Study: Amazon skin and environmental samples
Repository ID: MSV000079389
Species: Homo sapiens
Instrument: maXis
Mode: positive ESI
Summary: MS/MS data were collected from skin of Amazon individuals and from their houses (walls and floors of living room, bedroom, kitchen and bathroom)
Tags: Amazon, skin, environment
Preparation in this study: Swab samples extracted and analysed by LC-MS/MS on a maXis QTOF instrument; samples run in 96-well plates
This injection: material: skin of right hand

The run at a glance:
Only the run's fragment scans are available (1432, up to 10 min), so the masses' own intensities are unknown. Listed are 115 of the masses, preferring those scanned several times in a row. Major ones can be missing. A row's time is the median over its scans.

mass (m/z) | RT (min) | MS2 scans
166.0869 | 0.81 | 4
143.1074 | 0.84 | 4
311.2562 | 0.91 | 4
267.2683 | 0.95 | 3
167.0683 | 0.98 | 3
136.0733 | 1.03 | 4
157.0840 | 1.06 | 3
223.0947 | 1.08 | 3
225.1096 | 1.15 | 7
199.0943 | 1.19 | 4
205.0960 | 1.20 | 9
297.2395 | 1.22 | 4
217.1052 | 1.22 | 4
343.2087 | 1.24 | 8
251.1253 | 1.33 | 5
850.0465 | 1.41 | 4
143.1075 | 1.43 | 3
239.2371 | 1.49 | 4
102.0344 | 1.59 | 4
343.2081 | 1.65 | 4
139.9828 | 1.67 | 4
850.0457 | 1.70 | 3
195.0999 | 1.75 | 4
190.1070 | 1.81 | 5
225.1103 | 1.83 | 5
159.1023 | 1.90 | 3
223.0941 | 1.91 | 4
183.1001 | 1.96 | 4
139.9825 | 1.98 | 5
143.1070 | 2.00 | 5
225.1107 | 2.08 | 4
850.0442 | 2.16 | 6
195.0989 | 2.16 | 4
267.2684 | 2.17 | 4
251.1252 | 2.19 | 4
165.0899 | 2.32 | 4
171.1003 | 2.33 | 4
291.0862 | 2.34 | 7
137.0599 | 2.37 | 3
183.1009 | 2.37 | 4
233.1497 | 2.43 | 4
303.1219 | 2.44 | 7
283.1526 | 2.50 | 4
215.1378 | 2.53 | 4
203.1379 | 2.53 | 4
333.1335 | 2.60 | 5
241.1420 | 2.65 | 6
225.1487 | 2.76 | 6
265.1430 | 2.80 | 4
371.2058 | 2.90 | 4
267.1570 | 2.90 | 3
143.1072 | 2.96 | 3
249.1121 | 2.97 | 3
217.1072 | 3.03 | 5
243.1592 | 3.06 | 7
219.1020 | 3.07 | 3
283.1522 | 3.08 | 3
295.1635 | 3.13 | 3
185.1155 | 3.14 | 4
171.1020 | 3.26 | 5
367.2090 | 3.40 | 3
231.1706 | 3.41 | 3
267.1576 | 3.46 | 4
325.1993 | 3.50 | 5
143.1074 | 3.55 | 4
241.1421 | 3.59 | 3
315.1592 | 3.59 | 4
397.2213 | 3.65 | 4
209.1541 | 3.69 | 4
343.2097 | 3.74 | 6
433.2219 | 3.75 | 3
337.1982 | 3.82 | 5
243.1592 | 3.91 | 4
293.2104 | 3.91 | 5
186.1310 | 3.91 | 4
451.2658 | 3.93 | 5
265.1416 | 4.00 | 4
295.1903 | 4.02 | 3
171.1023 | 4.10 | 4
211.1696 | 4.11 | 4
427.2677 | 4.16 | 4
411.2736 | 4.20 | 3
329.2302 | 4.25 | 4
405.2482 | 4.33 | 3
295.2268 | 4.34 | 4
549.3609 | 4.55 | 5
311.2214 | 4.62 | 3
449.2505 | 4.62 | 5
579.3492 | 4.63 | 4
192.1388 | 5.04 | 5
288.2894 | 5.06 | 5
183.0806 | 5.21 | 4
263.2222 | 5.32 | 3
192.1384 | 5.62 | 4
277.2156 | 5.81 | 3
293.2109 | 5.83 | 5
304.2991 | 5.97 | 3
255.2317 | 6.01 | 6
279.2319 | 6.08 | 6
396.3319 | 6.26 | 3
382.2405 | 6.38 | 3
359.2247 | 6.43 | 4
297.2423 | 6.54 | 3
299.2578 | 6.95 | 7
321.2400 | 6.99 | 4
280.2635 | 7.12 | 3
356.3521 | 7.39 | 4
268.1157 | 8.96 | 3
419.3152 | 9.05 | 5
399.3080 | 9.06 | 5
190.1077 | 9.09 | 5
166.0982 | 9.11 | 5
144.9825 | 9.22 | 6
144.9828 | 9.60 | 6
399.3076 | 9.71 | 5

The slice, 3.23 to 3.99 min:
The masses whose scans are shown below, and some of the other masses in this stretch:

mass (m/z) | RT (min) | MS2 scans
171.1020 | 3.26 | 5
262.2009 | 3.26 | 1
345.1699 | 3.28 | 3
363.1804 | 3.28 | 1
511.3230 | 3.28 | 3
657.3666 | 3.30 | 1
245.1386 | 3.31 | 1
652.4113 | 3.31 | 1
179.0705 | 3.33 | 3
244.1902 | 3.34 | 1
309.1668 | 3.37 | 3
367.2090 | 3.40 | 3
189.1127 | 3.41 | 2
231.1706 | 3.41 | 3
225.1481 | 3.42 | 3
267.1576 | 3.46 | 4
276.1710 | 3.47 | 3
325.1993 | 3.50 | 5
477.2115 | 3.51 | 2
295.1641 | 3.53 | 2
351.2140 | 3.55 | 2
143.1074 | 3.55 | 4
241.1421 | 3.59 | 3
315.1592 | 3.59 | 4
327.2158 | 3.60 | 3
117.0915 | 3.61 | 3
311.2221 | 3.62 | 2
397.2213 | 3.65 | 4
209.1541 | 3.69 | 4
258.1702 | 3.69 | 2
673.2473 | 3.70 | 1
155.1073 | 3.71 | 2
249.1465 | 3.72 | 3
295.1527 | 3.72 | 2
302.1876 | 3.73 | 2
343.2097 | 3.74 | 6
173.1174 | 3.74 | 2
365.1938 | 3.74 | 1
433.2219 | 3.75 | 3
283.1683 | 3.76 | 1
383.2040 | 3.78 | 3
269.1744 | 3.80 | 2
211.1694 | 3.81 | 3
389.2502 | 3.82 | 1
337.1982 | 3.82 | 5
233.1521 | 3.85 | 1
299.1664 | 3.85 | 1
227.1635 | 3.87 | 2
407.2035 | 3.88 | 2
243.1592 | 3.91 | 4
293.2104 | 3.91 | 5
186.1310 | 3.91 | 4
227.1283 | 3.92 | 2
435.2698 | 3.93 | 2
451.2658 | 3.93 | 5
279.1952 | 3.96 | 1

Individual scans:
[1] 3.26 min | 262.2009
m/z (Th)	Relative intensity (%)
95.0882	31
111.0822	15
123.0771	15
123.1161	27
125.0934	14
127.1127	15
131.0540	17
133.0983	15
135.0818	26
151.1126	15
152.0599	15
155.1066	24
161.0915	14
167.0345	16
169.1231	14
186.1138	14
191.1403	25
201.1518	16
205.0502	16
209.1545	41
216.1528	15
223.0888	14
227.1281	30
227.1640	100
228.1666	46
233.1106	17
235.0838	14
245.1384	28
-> Ion formula probably C13H28NO4+. Some main peaks are unassigned, so the spectrum may be mixed.

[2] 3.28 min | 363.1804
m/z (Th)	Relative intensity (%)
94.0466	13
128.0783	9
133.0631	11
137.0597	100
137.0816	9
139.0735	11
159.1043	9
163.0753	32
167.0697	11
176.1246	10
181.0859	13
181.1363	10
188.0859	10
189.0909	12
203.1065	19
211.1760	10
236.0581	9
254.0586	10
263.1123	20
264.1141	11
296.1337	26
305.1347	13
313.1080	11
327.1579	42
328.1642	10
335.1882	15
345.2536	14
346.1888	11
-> Tentatively Secoisolariciresinol, COc1cc(CC(CO)C(CO)Cc2ccc(O)c(OC)c2)ccc1O or a related isomer (C20H26O6, [M+H]+).
Annotated peaks:
  137.0597 C8H9O2+
  137.0816 C5H13O4+
  163.0753 C10H11O2+
  167.0697 C9H11O3+
  181.0859 C10H13O3+
  189.0909 C12H13O2+
  203.1065 C13H15O2+
  264.1141 C18H16O2+•
  327.1579 C20H23O4+ (2 H2O lost)
Ranked candidates for C20H26O6 [M+H]+:
  32% Secoisolariciresinol, COc1cc(CC(CO)C(CO)Cc2ccc(O)c(OC)c2)ccc1O
  18% Tetrahydrodehydrodiconiferyl alcohol, COc1cc(CC(CO)c2cc(CCCO)cc(OC)c2O)ccc1O
  3% 2,3-bis(3,4-dimethoxyphenyl)butane-1,4-diol, COc1ccc(C(CO)C(CO)c2ccc(OC)c(OC)c2)cc1OC
  47% something else

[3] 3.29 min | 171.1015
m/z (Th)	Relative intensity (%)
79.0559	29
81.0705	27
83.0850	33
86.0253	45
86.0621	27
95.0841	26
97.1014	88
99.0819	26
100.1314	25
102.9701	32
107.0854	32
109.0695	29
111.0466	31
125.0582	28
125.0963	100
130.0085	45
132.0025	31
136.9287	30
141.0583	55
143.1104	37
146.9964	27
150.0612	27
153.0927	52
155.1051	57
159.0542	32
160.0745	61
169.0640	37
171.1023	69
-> Composition C9H15O3+; not identified further. Some main peaks are unassigned, so the spectrum may be mixed.

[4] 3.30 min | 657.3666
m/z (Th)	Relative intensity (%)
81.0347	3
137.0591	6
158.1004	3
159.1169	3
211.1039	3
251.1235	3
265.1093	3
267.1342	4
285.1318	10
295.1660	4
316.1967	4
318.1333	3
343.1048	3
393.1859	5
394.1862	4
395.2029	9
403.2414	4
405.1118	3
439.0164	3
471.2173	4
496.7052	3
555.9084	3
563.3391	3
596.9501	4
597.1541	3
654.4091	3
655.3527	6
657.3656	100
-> Ion formula probably C28H58NaO15+. Another ion of the same compound would help confirm this.

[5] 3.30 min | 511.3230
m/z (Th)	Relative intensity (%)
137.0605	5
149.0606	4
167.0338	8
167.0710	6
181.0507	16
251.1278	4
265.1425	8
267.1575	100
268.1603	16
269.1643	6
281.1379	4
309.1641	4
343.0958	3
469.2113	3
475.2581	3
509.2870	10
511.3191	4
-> Composition C26H48NaO8+; not identified further. A better scan would help confirm this.
Annotated peaks:
  137.0605 C8H9O2+
  167.0338 C8H7O4+
  167.0710 C9H11O3+
  181.0507 C9H9O4+
  251.1278 C14H19O4+
  511.3191 C26H48NaO8+ (precursor)

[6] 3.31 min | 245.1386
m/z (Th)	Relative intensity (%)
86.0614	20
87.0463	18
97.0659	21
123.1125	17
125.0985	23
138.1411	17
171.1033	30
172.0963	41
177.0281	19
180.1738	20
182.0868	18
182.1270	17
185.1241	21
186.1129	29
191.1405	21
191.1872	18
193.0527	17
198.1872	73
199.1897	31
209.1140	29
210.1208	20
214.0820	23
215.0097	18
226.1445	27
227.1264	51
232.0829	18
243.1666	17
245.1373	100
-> Composition C12H21O5+; not identified further. A better scan would help confirm this. Some main peaks are unassigned, so the spectrum may be mixed.

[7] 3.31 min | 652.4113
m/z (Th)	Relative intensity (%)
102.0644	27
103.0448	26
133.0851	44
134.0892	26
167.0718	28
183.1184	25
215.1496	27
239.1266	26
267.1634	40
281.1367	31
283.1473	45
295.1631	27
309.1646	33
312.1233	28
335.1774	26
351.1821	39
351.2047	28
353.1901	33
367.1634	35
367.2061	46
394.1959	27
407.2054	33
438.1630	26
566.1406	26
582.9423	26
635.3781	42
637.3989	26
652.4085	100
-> Composition C28H62NO15+; not identified further. A better scan would help confirm this.

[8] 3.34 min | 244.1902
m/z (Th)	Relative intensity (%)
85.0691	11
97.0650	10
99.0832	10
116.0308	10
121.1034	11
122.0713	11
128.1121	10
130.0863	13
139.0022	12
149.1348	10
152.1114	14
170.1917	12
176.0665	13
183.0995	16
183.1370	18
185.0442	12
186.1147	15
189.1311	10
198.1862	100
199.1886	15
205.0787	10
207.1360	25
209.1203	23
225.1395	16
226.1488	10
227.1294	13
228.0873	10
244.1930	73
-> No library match. Ranked ion formulas (unconfirmed): C13H26NO3+, score 0.38.

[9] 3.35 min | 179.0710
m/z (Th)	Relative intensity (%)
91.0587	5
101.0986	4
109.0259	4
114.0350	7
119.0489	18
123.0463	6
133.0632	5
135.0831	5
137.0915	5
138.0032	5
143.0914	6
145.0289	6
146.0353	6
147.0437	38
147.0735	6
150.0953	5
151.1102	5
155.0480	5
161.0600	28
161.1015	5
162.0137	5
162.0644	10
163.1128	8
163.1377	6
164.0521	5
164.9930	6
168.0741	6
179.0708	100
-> Ion C10H11O3+, likely [M+H]+ of C10H10O3; structure open.

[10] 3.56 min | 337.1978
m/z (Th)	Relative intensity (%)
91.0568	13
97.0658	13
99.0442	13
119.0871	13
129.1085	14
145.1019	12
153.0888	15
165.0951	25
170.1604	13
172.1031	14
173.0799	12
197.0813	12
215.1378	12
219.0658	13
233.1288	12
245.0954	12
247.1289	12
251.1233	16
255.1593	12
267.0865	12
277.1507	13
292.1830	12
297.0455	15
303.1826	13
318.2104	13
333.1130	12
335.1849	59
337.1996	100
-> Ion formula probably C17H30NaO5+. This spectrum alone may not be enough to confirm it.

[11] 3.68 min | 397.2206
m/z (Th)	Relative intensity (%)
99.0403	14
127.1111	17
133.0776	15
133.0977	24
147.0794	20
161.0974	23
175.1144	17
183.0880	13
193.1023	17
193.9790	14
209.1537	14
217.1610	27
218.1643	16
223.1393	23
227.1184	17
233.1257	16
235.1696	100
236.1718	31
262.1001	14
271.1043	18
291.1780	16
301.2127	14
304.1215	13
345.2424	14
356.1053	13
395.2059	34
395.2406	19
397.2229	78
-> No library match. No formula scored well.

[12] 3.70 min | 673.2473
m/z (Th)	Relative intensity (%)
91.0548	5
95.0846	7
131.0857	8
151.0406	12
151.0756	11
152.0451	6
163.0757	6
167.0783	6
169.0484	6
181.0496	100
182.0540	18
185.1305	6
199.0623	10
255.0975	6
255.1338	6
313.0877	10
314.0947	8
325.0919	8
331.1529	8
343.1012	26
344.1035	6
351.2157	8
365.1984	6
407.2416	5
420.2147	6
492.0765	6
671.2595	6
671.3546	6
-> Ion formula probably C32H42NaO14+.
Annotated peaks:
  91.0548 C7H7+
  95.0846 C7H11+
  131.0857 C10H11+
  151.0756 C9H11O2+
  163.0757 C10H11O2+
  181.0496 C9H9O4+
  255.0975 C14H16NaO3+
  325.0919 C15H17O8+

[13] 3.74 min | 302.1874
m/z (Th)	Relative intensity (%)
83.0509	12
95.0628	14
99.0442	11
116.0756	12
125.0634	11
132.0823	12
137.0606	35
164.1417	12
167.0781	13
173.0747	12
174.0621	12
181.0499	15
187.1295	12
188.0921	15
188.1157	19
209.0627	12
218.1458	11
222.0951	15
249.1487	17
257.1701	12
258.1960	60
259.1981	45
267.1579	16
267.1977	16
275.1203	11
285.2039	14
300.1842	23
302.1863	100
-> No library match. No formula scored well. Losses from the precursor: CO2 to 258.1960. By mass alone: 137.0606 C8H9O2+.

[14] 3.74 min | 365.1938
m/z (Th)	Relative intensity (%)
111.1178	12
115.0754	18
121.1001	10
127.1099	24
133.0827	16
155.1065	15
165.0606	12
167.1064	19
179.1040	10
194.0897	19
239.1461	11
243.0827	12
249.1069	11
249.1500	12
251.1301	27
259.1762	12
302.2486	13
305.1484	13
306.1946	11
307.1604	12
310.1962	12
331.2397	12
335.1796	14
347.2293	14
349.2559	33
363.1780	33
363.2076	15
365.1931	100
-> Ion formula probably C18H30NaO6+. Another ion of the same compound would help confirm this.

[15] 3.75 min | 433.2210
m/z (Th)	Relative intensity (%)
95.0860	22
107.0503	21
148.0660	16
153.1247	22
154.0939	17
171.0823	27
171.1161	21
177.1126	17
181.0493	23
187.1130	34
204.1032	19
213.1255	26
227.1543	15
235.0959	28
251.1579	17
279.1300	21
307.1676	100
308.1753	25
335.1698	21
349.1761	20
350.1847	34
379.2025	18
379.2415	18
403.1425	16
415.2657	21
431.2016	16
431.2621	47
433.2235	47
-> Ion formula probably C24H33O7+. A better scan would help confirm this.

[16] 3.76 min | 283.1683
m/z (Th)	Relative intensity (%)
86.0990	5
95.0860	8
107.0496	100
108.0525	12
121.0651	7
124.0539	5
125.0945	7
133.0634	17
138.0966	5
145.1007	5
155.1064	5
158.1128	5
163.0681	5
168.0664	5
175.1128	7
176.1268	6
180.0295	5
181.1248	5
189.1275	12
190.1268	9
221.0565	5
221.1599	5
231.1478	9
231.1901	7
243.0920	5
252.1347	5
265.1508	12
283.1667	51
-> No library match. No formula scored well. By mass alone: 145.1007 C11H13+, 121.0651 C8H9O+, 107.0496 C7H7O+, 95.0860 C7H11+.

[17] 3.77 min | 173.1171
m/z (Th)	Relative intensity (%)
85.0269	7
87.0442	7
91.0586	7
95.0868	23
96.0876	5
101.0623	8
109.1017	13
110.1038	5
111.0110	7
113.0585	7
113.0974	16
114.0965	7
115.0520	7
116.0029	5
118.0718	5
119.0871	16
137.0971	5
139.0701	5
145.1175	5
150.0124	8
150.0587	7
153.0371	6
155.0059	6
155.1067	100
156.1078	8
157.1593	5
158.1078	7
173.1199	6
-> Ion C9H17O3+, likely [M+H]+ of C9H16O3; structure open. A better scan would help confirm this.
Annotated peaks:
  87.0442 C4H7O2+ (C5H10O lost)
  109.1017 C8H13+ (CH2O2 + H2O lost)
  137.0971 C9H13O+ (2 H2O lost)
  155.1067 C9H15O2+ (H2O lost)

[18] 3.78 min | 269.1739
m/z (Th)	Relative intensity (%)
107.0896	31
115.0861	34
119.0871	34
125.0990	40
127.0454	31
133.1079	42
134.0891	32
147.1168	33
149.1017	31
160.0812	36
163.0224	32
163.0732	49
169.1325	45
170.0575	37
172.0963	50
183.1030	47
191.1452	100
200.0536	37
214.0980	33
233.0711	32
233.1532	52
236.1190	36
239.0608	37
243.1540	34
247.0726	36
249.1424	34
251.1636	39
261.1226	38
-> Ion formula probably C15H25O4+. A better scan would help confirm this. Some main peaks are unassigned, so the spectrum may be mixed.

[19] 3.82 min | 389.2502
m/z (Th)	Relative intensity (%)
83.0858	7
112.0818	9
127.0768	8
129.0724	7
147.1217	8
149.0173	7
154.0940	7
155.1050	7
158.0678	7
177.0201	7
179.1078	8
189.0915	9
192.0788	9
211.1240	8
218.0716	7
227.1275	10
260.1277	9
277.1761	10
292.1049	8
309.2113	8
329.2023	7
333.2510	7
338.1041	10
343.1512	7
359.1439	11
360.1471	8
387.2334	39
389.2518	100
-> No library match. No formula scored well. By mass alone: 83.0858 C6H11+.

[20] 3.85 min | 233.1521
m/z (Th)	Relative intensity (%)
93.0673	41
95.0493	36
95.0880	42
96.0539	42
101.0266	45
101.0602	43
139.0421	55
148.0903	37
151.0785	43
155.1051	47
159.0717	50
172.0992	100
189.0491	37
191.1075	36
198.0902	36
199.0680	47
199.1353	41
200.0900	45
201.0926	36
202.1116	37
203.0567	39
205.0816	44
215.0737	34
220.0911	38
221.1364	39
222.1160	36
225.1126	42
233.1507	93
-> Composition C13H22NaO2+; not identified further. Another ion of the same compound would help confirm this. Some main peaks are unassigned, so the spectrum may be mixed.

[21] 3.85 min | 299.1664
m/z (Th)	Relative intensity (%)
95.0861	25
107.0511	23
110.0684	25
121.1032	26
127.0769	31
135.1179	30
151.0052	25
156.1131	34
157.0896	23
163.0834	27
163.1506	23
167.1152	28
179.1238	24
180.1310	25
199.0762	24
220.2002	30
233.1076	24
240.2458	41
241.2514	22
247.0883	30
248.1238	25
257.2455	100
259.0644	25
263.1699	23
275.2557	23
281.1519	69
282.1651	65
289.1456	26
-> Ion formula probably C19H23O3+. A better scan would help confirm this. Some main peaks are unassigned, so the spectrum may be mixed.

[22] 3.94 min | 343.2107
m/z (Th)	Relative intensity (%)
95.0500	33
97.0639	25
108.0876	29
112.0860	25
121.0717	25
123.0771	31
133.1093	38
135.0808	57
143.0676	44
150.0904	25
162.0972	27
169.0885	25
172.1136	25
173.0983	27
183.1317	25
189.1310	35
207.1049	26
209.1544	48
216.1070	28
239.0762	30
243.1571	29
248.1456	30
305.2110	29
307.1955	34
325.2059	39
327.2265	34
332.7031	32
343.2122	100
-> Ion formula probably C18H31O6+. A better scan would help confirm this. Some main peaks are unassigned, so the spectrum may be mixed.

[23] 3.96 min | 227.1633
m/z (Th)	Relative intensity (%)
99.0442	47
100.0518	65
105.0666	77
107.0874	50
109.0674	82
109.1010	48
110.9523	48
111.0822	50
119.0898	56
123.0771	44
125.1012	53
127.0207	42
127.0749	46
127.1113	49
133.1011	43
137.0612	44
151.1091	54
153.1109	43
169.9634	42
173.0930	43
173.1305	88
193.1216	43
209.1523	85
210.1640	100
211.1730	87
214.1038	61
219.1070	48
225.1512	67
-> Ion formula probably C13H23O3+. A better scan would help confirm this. Some main peaks are unassigned, so the spectrum may be mixed.

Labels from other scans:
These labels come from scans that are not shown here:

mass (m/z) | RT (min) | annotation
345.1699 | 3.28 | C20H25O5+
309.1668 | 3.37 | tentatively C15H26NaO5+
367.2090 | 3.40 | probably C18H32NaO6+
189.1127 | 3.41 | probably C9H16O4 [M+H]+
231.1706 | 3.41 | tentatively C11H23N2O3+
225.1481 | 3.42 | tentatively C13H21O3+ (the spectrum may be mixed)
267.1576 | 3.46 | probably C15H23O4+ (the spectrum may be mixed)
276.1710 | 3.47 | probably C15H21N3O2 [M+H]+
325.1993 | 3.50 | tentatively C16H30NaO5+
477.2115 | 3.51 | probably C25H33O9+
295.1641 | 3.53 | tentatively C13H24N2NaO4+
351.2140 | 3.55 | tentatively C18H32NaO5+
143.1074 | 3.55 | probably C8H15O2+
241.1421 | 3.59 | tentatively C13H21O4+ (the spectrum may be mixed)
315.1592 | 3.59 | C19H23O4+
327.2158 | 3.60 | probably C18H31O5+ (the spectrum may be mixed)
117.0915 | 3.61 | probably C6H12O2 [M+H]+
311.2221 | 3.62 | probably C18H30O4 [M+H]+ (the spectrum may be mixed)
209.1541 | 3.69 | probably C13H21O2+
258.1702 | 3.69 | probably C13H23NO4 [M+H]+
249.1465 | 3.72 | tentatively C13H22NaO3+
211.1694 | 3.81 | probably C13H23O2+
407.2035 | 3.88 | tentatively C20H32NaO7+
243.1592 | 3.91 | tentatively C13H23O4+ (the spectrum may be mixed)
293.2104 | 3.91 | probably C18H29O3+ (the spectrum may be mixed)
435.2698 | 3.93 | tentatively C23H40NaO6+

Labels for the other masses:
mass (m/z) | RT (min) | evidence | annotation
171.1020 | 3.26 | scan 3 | probably C9H15O3+ (the spectrum may be mixed)
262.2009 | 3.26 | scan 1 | tentatively C13H28NO4+ (the spectrum may be mixed)
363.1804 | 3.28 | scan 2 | tentatively Secoisolariciresinol or an isomer, C20H26O6 [M+H]+
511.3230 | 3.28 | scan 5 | probably C26H48NaO8+
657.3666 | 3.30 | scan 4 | tentatively C28H58NaO15+
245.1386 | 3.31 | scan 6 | probably C12H21O5+ (the spectrum may be mixed)
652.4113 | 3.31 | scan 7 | probably C28H62NO15+
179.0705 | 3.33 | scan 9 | probably C10H10O3 [M+H]+
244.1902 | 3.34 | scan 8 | not assigned
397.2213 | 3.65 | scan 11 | not assigned
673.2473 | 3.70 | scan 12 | tentatively C32H42NaO14+
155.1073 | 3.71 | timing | probably [M+H-H2O]+ of the molecule that gives 173.1174 (C9H16O3)
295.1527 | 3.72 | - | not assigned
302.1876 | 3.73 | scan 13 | not assigned
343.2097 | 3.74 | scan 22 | tentatively C18H31O6+ (the spectrum may be mixed)
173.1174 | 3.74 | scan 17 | probably C9H16O3 [M+H]+
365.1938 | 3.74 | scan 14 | tentatively C18H30NaO6+
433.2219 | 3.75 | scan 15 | tentatively C24H33O7+
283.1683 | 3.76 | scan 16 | not assigned
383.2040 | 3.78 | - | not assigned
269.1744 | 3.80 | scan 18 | tentatively C15H25O4+ (the spectrum may be mixed)
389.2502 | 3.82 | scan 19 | not assigned
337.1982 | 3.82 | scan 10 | tentatively C17H30NaO5+
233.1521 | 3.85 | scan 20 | probably C13H22NaO2+ (the spectrum may be mixed)
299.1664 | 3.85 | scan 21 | tentatively C19H23O3+ (the spectrum may be mixed)
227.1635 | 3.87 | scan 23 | tentatively C13H23O3+ (the spectrum may be mixed)
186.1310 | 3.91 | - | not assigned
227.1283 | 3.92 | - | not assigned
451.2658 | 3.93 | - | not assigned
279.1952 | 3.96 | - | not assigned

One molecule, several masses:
- At 3.74 min, 2 masses probably come from one molecule, C9H16O3: 173.1174 [M+H]+ and 155.1073 [M+H-H2O]+.